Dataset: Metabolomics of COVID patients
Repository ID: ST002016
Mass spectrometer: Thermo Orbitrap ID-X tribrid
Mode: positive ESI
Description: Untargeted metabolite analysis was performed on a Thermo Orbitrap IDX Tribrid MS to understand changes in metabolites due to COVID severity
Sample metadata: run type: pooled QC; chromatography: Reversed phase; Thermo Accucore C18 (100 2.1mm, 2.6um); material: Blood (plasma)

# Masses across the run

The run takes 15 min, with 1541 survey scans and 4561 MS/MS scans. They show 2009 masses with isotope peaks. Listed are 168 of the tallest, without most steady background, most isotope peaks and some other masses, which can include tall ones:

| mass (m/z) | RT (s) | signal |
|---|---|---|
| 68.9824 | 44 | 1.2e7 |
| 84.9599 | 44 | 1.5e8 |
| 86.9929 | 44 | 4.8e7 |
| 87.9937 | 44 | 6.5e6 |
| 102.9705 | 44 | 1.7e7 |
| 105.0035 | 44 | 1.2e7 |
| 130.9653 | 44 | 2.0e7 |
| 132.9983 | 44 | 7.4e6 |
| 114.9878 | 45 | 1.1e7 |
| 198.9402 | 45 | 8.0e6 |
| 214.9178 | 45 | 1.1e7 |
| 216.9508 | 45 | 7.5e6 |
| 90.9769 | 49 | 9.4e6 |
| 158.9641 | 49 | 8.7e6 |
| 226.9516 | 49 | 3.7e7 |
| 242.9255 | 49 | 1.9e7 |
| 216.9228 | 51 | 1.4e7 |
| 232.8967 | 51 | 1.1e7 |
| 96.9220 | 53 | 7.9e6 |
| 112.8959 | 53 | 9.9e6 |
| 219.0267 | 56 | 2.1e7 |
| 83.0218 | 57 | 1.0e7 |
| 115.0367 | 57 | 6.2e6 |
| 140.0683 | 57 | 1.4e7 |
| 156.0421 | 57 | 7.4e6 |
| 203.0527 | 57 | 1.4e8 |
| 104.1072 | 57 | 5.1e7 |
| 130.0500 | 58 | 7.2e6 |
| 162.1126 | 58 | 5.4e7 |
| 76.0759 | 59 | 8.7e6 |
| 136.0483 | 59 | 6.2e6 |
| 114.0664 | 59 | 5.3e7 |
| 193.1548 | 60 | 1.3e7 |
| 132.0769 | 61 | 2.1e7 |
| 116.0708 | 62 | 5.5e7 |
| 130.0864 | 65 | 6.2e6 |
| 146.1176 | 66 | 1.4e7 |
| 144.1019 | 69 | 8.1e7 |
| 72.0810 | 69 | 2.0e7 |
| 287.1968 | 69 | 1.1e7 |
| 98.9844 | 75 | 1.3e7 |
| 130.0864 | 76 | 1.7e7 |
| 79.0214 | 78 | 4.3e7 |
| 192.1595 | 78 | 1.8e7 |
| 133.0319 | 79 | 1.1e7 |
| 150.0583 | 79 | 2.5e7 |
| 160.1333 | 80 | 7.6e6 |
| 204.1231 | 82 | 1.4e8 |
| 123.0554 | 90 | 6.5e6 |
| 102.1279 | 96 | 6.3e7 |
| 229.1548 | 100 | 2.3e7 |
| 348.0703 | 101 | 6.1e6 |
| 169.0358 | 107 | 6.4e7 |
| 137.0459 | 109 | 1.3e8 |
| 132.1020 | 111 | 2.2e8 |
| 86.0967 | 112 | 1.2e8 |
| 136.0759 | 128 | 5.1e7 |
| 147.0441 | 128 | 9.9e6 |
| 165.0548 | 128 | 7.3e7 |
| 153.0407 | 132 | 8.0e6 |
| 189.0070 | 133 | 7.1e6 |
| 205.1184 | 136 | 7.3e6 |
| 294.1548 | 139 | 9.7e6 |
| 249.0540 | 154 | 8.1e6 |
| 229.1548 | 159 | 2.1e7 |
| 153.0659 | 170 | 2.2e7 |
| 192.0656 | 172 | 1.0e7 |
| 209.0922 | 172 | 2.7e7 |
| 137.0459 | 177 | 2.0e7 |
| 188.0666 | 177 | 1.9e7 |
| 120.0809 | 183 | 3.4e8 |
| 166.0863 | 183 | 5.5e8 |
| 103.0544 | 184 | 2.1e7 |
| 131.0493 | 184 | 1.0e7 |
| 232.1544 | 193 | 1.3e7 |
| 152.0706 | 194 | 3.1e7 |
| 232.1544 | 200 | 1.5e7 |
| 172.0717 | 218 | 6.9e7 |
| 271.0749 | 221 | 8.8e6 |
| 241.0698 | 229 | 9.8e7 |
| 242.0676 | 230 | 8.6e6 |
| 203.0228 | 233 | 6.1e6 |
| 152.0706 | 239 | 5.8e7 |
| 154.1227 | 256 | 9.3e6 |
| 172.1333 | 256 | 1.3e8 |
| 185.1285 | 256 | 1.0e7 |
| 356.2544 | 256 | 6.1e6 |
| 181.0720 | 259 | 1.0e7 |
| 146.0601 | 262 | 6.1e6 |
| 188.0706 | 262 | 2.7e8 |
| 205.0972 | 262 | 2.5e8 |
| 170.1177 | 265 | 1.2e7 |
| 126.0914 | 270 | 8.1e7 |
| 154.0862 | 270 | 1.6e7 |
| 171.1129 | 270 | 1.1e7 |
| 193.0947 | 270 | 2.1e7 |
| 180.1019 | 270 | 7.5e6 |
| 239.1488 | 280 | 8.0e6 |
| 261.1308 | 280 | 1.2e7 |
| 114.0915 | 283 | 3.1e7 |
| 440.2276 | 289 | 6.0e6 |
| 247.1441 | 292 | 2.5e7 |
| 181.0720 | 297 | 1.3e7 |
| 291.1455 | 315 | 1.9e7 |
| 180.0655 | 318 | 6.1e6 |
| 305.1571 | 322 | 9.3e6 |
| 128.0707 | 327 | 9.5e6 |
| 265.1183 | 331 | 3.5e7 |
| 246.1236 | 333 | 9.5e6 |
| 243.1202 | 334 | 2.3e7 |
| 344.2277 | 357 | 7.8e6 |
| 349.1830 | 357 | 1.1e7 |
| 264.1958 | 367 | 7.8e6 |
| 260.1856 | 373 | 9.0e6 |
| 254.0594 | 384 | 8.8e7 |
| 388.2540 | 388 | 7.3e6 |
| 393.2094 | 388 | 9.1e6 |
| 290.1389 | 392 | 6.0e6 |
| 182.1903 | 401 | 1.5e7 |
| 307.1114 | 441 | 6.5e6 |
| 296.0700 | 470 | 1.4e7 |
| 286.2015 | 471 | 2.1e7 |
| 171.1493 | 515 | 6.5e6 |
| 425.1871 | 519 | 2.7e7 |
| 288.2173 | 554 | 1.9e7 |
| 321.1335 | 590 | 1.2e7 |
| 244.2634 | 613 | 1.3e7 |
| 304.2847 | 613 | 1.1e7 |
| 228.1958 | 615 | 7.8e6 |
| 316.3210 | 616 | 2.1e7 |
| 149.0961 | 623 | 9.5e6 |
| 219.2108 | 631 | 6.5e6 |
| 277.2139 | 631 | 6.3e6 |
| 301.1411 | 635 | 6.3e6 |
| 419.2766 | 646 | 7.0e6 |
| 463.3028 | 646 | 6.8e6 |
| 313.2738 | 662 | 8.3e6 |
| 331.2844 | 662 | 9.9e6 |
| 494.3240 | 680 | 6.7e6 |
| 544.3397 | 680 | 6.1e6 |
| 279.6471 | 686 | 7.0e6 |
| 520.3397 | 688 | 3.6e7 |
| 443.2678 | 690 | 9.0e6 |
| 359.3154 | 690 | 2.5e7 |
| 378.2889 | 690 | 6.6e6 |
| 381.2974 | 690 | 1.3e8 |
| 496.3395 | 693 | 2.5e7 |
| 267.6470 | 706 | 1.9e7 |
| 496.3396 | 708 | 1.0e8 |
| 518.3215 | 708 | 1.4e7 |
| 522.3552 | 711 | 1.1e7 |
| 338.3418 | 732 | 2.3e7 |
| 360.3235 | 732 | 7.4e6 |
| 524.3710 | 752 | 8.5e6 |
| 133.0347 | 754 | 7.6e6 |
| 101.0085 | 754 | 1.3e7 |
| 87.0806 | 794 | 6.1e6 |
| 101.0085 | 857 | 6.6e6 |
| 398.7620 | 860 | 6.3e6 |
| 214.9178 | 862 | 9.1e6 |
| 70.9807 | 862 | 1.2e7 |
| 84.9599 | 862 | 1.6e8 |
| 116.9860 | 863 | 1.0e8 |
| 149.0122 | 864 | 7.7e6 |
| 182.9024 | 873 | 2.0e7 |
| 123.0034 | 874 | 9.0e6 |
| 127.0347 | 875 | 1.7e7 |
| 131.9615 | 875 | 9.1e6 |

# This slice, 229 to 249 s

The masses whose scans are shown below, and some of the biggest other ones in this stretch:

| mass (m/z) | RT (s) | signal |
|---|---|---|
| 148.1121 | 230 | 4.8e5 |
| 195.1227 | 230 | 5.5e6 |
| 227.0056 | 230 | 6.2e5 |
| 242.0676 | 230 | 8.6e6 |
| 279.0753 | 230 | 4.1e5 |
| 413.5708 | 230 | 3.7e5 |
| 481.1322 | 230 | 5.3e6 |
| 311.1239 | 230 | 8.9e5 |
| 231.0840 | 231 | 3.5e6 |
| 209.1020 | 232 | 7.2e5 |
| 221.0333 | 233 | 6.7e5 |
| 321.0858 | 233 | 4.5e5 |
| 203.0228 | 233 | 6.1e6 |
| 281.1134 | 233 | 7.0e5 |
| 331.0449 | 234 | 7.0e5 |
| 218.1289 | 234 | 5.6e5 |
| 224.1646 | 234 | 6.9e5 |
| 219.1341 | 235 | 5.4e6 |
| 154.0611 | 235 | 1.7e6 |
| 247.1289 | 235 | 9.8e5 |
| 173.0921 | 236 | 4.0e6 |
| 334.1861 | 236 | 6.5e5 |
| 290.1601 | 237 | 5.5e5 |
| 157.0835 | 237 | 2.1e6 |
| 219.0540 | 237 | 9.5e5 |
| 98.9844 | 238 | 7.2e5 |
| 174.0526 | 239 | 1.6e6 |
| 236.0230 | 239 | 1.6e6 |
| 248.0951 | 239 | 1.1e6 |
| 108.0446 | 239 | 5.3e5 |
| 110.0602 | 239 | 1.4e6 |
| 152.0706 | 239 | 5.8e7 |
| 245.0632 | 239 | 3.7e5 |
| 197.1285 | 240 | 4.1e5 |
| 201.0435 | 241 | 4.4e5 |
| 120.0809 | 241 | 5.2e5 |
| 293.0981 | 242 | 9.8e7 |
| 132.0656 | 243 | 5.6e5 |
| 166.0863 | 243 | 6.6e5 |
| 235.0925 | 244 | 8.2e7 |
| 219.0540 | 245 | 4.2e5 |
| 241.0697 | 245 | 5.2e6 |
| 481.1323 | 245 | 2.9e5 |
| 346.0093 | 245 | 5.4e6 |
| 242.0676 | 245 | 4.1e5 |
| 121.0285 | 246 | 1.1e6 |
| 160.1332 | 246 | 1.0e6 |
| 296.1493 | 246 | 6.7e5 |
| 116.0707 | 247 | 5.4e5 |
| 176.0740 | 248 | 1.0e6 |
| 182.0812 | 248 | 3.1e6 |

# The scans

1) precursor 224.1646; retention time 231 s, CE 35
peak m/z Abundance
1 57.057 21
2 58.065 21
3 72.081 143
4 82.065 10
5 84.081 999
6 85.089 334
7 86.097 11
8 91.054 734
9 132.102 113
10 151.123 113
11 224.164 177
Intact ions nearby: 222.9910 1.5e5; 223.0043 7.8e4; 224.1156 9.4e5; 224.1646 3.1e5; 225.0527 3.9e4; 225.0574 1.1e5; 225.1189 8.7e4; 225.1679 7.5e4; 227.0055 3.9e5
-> Composition C13H22NO2+; not identified further. Estimated probability 0.97. Likely class: Benzene and substituted derivatives.
Peak formulas, by exact mass:
  224.164 C13H22NO2+ (precursor)
  132.102 C6H14NO2+ (C7H8 lost)
  91.054 C7H7+ (C6H15NO2 lost)
  84.081 C5H10N+ (C8H12O2 lost)
  72.081 C4H10N+ (C9H12O2 lost)
Ranked candidates for C13H22NO2 [M]+:
  0.26 benzyl-[2-(2-hydroxyethoxy)ethyl]-dimethylazanium, C[N+](C)(CCOCCO)Cc1ccccc1
  0.74 other

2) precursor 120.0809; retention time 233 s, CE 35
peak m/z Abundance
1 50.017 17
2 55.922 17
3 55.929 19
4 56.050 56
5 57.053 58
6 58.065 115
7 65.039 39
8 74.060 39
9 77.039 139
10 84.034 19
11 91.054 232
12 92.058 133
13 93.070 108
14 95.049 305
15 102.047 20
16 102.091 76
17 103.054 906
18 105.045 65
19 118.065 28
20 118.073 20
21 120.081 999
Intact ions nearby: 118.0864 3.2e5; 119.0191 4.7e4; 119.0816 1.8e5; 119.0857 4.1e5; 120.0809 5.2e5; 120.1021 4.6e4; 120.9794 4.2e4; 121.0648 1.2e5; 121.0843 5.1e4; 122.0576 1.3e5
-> Composition C8H10N+; not identified further. May be an in-source fragment. Estimated probability 1.00.
Peak formulas, by exact mass:
  120.081 C8H10N+ (precursor)
  103.054 C8H7+ (NH3 lost)
  93.070 C7H9+ (HCN lost)
  91.054 C7H7+ (CH3N lost)
  77.039 C6H5+ (C2H5N lost)
  65.039 C5H5+ (C3H5N lost)
  56.050 C3H6N+ (C5H4 lost)

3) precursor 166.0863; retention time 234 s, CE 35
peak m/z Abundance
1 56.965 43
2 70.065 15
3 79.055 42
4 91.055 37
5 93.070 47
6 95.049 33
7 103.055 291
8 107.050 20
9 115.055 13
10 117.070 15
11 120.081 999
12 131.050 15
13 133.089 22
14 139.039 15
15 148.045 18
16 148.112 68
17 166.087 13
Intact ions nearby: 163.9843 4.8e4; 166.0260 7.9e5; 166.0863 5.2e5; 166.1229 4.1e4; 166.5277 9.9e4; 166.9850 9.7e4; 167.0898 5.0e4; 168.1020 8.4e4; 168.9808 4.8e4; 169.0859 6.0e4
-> [M+H]+ of Phenylalanine (C9H11NO2); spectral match. NC(Cc1ccccc1)C(=O)O. Belongs to Organic acids and derivatives > Carboxylic acids and derivatives.
Peak formulas, by exact mass:
  166.087 C9H12NO2+ (precursor)
  120.081 C8H10N+ phenylalanine immonium
  107.050 C7H7O+ (C2H5NO lost)
  103.055 C8H7+ (CH5NO2 lost)
  95.049 C6H7O+ (C3H5NO lost)
  93.070 C7H9+ from *Cc1ccccc1
  91.055 C7H7+ benzyl/tropylium
  79.055 C6H7+ from *c1ccccc1

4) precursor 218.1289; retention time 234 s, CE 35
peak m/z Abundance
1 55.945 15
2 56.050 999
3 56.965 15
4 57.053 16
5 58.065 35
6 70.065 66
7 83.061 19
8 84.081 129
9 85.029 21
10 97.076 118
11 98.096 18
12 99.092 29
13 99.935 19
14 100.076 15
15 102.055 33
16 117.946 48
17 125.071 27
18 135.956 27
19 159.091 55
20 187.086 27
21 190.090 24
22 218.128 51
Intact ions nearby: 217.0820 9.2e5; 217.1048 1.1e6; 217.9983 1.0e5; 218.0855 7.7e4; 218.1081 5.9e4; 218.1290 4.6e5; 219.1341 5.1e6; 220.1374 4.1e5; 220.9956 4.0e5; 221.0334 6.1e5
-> Level 3: C12H15N3O | [M+H]+ | Noramidopyrine or isomer | CNc1c(C)n(C)n(-c2ccccc2)c1=O. Compound class: Organoheterocyclic compounds / Azoles.
Peak formulas, by exact mass:
  218.128 C12H16N3O+ (precursor)
  159.091 C10H11N2+ (C2H5NO lost)
  97.076 C5H9N2+ (C7H7NO lost)
  83.061 C4H7N2+ (C8H9NO lost)
  70.065 C4H8N+ (C8H8N2O lost)
  58.065 C3H8N+ (C9H8N2O lost)
  56.050 C3H6N+ (C9H10N2O lost)

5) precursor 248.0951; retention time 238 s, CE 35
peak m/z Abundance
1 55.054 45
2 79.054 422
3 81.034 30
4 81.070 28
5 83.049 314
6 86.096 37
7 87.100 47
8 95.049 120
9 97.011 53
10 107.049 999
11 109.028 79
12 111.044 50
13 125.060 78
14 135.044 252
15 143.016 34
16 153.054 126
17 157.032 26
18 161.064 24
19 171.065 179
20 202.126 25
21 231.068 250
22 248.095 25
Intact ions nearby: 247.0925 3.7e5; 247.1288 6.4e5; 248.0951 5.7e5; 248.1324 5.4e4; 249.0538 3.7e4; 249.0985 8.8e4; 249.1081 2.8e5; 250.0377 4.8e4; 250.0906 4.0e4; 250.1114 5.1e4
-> Composition C10H18NO4S+; not identified further. Estimated probability 0.99.
Peak formulas, by exact mass:
  248.095 C10H18NO4S+ (precursor)
  231.068 C10H15O4S+ (NH3 lost)
  171.065 C8H11O4+ (C2H7NS lost)
  153.054 C8H9O3+
  135.044 C8H7O2+
  125.060 C7H9O2+ (C3H9NO2S lost)
  111.044 C6H7O2+ (C4H11NO2S lost)
  109.028 C6H5O2+
  107.049 C7H7O+
  97.011 C5H5S+ (C5H13NO4 lost)
  95.049 C6H7O+ (C4H11NO3S lost)
  83.049 C5H7O+ (C5H11NO3S lost)
  79.054 C6H7+ (C4H11NO4S lost)
  55.054 C4H7+ (C6H11NO4S lost)

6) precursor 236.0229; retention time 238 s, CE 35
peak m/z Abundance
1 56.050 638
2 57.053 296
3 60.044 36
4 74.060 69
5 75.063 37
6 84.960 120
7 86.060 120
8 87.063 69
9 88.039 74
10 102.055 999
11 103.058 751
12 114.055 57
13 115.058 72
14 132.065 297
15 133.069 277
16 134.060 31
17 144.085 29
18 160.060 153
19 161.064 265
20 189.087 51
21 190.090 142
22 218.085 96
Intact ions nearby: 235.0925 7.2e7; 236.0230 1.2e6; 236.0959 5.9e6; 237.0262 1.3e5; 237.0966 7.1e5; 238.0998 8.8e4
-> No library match. No formula scored well. Fragments with one fitting formula: 160.060 C6H10NO4+, 132.065 C5H10NO3+, 114.055 C5H8NO2+, 102.055 C4H8NO2+, 88.039 C3H6NO2+, 86.060 C4H8NO+, 74.060 C3H8NO+, 56.050 C3H6N+. The spectrum may be mixed.

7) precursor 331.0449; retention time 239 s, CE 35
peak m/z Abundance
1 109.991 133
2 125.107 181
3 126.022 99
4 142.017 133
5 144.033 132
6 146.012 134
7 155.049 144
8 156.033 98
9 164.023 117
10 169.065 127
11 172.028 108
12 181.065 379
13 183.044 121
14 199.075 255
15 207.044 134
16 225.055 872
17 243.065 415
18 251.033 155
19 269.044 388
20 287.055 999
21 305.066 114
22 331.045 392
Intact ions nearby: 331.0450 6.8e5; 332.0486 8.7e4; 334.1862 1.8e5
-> Probably not a sample metabolite as such: calcium adduct ion, CaC10H15N2O8+. Estimated probability 0.71.

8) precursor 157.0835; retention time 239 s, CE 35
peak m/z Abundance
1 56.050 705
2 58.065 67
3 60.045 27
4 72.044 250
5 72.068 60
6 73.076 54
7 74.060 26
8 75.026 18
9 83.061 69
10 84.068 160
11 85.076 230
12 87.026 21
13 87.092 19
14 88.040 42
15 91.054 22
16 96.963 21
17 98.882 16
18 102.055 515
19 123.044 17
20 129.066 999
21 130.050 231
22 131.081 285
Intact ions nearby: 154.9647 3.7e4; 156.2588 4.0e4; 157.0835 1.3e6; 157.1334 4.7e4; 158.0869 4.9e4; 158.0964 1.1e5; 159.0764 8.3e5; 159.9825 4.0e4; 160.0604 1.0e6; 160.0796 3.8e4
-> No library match. No formula scored well. Fragments with one fitting formula: 129.066 C5H9N2O2+, 102.055 C4H8NO2+, 85.076 C4H9N2+, 83.061 C4H7N2+.

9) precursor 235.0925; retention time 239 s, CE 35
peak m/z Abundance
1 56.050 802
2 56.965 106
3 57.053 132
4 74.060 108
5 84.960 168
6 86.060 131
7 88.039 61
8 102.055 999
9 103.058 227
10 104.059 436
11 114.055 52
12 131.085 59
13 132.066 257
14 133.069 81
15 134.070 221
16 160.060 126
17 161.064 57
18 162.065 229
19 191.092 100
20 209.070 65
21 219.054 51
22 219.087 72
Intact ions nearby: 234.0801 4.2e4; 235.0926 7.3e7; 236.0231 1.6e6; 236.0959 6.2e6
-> [M+H]+ of C8H14N2O6; best candidate, uncertain: Ethylenediaminetriacetic acid, O=C(O)CNCCN(CC(=O)O)CC(=O)O. Estimated probability 0.60. Likely class: Carboxylic acids and derivatives.
Peak formulas, by exact mass:
  160.060 C6H10NO4+ (C2H5NO2 lost)
  132.066 C5H10NO3+ (C3H5NO3 lost)
  114.055 C5H8NO2+ (C3H7NO4 lost)
  102.055 C4H8NO2+ (C4H7NO4 lost)
  88.039 C3H6NO2+ (C5H9NO4 lost)
  86.060 C4H8NO+ (C4H7NO5 lost)
  74.060 C3H8NO+ (C5H7NO5 lost)
  56.050 C3H6N+ (C5H9NO6 lost)
Ranked candidates for C8H14N2O6 [M+H]+:
  0.60 Ethylenediaminetriacetic acid, O=C(O)CNCCN(CC(=O)O)CC(=O)O
  0.40 other

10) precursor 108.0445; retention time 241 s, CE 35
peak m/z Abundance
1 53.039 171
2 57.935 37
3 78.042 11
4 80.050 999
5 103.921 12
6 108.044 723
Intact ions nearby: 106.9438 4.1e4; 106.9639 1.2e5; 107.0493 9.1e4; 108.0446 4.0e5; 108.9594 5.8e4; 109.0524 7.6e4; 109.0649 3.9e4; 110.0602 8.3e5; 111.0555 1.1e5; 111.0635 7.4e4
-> Composition C6H6NO+; not identified further. Estimated probability 1.00.
Peak formulas, by exact mass:
  108.044 C6H6NO+ (precursor)
  80.050 C5H6N+ (CO lost)
  53.039 C4H5+ (C2HNO lost)

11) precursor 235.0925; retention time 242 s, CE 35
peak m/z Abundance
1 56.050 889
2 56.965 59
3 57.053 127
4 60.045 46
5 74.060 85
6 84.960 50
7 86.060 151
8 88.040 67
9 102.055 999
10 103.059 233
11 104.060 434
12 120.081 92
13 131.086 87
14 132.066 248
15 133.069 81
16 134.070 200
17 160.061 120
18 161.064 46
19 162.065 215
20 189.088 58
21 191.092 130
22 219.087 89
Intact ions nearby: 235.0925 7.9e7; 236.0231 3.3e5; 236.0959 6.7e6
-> [M+H]+ of C8H14N2O6; best candidate, uncertain: Ethylenediaminetriacetic acid, O=C(O)CNCCN(CC(=O)O)CC(=O)O. Estimated probability 0.61. Likely class: Carboxylic acids and derivatives.
Peak formulas, by exact mass:
  189.088 C7H13N2O4+ (CH2O2 lost)
  160.061 C6H10NO4+ (C2H5NO2 lost)
  132.066 C5H10NO3+ (C3H5NO3 lost)
  102.055 C4H8NO2+ (C4H7NO4 lost)
  88.040 C3H6NO2+ (C5H9NO4 lost)
  86.060 C4H8NO+ (C4H7NO5 lost)
  74.060 C3H8NO+ (C5H7NO5 lost)
  60.045 C2H6NO+ (C6H9NO5 lost)
  56.050 C3H6N+ (C5H9NO6 lost)
Ranked candidates for C8H14N2O6 [M+H]+:
  0.61 Ethylenediaminetriacetic acid, O=C(O)CNCCN(CC(=O)O)CC(=O)O
  0.39 other

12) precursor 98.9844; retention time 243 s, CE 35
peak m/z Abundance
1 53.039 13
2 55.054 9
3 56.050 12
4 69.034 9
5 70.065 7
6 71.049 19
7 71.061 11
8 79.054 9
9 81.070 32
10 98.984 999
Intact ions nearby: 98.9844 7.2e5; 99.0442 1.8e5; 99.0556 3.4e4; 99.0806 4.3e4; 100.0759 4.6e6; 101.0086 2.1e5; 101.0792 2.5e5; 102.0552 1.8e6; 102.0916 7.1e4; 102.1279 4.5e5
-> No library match. No formula scored well.

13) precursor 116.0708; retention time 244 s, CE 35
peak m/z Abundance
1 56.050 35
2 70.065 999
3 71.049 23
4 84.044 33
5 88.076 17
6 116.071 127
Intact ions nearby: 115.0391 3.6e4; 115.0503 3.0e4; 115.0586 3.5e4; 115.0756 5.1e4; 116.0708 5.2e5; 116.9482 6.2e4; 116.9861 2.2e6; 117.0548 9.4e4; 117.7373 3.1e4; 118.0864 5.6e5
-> [M+H]+ of C5H9NO2, probably Proline, O=C(O)C1CCCN1. Estimated probability 0.71. Likely class: Carboxylic acids and derivatives.
Peak formulas, by exact mass:
  116.071 C5H10NO2+ (precursor)
  70.065 C4H8N+ pyrrolinium (proline/pyrrolidine immonium)
Ranked candidates for C5H9NO2 [M+H]+:
  0.71 Proline, O=C(O)C1CCCN1
  0.29 other

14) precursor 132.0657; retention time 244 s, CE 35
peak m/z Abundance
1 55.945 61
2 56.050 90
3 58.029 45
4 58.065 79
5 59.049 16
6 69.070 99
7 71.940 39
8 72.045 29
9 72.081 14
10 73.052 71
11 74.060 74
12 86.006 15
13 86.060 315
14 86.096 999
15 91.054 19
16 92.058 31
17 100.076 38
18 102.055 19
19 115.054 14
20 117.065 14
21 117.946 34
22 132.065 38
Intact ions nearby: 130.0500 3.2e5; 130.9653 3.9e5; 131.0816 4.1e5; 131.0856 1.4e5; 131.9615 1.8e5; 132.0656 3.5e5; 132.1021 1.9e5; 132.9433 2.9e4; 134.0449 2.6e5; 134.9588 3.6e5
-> Composition C5H10NO3+; not identified further. May be an in-source fragment. Much of the strong signal is not assigned to this ion. The spectrum may be mixed.

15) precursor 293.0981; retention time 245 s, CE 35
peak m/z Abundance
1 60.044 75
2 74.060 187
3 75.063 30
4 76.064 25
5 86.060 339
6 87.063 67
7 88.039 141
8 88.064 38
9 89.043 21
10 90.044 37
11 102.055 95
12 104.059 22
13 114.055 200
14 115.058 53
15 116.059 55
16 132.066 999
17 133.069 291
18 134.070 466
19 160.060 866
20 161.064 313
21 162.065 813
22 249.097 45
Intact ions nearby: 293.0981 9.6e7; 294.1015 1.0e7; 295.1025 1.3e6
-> [M+H]+ of C10H16N2O8, probably EDTA, O=C(O)CN(CCN(CC(=O)O)CC(=O)O)CC(=O)O. Estimated probability 0.77. Likely class: Carboxylic acids and derivatives.
Peak formulas, by exact mass:
  160.060 C6H10NO4+ from *CCN(CC(=O)O)CC(=O)O
  132.066 C5H10NO3+ (C5H7NO5 lost)
  114.055 C5H8NO2+ (C5H9NO6 lost)
  102.055 C4H8NO2+ (C6H9NO6 lost)
  88.039 C3H6NO2+
  86.060 C4H8NO+
  74.060 C3H8NO+
  60.044 C2H6NO+
Ranked candidates for C10H16N2O8 [M+H]+:
  0.77 EDTA, O=C(O)CN(CCN(CC(=O)O)CC(=O)O)CC(=O)O
  0.03 CC(N(CC(=O)O)CC(=O)O)N(CC(=O)O)CC(=O)O
  0.20 other

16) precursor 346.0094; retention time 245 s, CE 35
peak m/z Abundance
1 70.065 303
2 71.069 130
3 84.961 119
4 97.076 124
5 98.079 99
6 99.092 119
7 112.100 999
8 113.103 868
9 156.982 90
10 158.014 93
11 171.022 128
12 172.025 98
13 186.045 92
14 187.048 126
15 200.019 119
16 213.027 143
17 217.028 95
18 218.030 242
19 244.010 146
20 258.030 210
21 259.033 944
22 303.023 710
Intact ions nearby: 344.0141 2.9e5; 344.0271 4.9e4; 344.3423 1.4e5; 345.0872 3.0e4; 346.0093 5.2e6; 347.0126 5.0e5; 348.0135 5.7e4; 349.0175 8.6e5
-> Probably not a sample metabolite as such: iron adduct ion, FeC10H14N2O8+. This scan alone may not settle the call. Estimated probability 0.81.

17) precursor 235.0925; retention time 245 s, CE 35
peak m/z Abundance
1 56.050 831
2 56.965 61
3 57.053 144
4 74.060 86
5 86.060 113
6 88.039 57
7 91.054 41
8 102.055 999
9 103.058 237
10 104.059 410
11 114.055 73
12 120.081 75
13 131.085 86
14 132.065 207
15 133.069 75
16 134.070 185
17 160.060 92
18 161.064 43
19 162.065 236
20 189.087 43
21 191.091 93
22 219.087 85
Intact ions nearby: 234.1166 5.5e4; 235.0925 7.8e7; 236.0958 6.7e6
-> [M+H]+ of C8H14N2O6; best candidate, uncertain: Ethylenediaminetriacetic acid, O=C(O)CNCCN(CC(=O)O)CC(=O)O. Estimated probability 0.61. Likely class: Carboxylic acids and derivatives.
Peak formulas, by exact mass:
  189.087 C7H13N2O4+ (CH2O2 lost)
  160.060 C6H10NO4+ (C2H5NO2 lost)
  132.065 C5H10NO3+ (C3H5NO3 lost)
  114.055 C5H8NO2+ (C3H7NO4 lost)
  102.055 C4H8NO2+ (C4H7NO4 lost)
  91.054 C7H7+
  88.039 C3H6NO2+ (C5H9NO4 lost)
  86.060 C4H8NO+ (C4H7NO5 lost)
  74.060 C3H8NO+ (C5H7NO5 lost)
  56.050 C3H6N+ (C5H9NO6 lost)
Ranked candidates for C8H14N2O6 [M+H]+:
  0.61 Ethylenediaminetriacetic acid, O=C(O)CNCCN(CC(=O)O)CC(=O)O
  0.39 other

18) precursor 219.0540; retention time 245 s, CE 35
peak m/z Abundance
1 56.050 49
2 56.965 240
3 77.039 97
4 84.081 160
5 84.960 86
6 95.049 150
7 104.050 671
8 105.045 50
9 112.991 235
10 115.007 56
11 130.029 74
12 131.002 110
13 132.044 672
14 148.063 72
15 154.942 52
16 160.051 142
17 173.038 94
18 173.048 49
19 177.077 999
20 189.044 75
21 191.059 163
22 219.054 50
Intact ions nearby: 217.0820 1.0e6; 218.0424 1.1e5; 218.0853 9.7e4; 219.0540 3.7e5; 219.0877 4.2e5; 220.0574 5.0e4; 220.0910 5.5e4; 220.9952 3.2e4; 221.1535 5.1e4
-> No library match. No formula scored well. Fragments with one fitting formula: 104.050 C7H6N+, 95.049 C6H7O+, 84.081 C5H10N+, 77.039 C6H5+. Commonly read as 84.081 (lysine or pipecolate immonium), though other structures fit. The spectrum may be mixed.

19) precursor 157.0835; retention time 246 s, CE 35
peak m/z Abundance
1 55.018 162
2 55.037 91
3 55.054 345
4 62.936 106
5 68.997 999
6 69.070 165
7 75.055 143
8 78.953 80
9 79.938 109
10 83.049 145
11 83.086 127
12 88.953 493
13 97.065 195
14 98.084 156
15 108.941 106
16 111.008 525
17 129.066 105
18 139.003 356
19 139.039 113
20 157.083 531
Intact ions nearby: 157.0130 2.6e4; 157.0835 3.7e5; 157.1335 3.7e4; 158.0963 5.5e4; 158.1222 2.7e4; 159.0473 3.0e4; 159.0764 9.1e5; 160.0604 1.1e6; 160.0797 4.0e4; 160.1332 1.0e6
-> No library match. No formula scored well. Fragments with one fitting formula: 129.066 C5H9N2O2+, 83.049 C5H7O+.

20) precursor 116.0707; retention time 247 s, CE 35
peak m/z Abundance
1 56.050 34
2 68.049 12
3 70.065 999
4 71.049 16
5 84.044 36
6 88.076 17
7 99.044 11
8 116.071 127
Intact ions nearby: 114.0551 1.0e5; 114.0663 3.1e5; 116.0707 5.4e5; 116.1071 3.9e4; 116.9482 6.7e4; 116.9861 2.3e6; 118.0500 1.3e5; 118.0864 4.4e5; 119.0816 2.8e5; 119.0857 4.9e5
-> [M+H]+ of C5H9NO2, probably Proline, O=C(O)C1CCCN1. Estimated probability 0.71. Likely class: Carboxylic acids and derivatives.
Peak formulas, by exact mass:
  116.071 C5H10NO2+ (precursor)
  70.065 C4H8N+ pyrrolinium (proline/pyrrolidine immonium)
Ranked candidates for C5H9NO2 [M+H]+:
  0.71 Proline, O=C(O)C1CCCN1
  0.29 other

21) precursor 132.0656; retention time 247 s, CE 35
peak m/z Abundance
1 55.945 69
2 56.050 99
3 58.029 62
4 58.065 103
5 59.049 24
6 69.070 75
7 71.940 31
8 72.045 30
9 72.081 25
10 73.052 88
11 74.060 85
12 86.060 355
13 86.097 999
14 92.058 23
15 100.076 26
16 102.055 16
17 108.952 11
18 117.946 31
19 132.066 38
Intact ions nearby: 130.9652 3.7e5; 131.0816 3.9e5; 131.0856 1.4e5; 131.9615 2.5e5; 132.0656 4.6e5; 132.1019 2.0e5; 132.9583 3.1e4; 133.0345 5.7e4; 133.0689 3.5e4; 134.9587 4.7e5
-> Composition C5H10NO3+; not identified further. May be an in-source fragment. Much of the strong signal is not assigned to this ion.

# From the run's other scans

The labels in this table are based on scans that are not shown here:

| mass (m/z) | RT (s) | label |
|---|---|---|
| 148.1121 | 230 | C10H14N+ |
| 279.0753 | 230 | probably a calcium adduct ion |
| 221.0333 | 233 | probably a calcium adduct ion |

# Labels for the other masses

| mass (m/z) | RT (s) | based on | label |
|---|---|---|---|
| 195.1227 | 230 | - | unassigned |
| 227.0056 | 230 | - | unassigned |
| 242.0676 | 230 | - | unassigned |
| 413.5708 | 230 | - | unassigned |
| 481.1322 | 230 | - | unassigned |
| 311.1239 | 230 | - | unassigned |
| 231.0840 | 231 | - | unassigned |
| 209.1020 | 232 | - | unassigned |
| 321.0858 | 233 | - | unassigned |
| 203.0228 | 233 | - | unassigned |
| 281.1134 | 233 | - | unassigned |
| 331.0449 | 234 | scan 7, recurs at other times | probably a calcium adduct ion (perhaps background, or a peak's tail) |
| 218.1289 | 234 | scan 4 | tentatively Noramidopyrine or an isomer, C12H15N3O [M+H]+ |
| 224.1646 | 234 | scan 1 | C13H22NO2+ |
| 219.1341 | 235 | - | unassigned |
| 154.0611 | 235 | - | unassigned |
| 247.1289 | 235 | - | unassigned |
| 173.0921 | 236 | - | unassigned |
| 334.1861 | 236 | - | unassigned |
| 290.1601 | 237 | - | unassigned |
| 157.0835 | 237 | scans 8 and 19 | unassigned |
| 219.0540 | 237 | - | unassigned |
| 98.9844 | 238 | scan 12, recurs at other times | unassigned (perhaps background, or a peak's tail) |
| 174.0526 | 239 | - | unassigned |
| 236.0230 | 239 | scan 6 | unassigned |
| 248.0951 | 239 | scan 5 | C10H18NO4S+ |
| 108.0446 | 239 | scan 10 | C6H6NO+ |
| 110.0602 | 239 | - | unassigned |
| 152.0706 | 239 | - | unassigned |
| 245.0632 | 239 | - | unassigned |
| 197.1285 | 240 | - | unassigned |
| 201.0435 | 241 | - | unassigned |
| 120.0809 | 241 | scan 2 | C8H10N+ |
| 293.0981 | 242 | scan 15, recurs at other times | likely EDTA, C10H16N2O8 [M+H]+, usually a lab contaminant (perhaps background, or a peak's tail) |
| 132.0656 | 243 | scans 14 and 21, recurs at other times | probably C5H10NO3+ (the spectrum may be mixed) (perhaps background, or a peak's tail) |
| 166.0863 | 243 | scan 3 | putatively Phenylalanine, C9H11NO2 [M+H]+ |
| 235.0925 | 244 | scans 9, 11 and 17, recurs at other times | tentatively Ethylenediaminetriacetic acid, C8H14N2O6 [M+H]+ (perhaps background, or a peak's tail) |
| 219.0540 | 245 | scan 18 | unassigned |
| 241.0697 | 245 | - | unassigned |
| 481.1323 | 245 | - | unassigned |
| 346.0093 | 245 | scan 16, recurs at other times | probably an iron adduct ion (perhaps background, or a peak's tail) |
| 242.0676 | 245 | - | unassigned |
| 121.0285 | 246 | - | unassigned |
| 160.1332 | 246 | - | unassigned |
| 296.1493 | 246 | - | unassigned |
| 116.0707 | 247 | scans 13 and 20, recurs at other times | likely Proline, C5H9NO2 [M+H]+ (perhaps background, or a peak's tail) |
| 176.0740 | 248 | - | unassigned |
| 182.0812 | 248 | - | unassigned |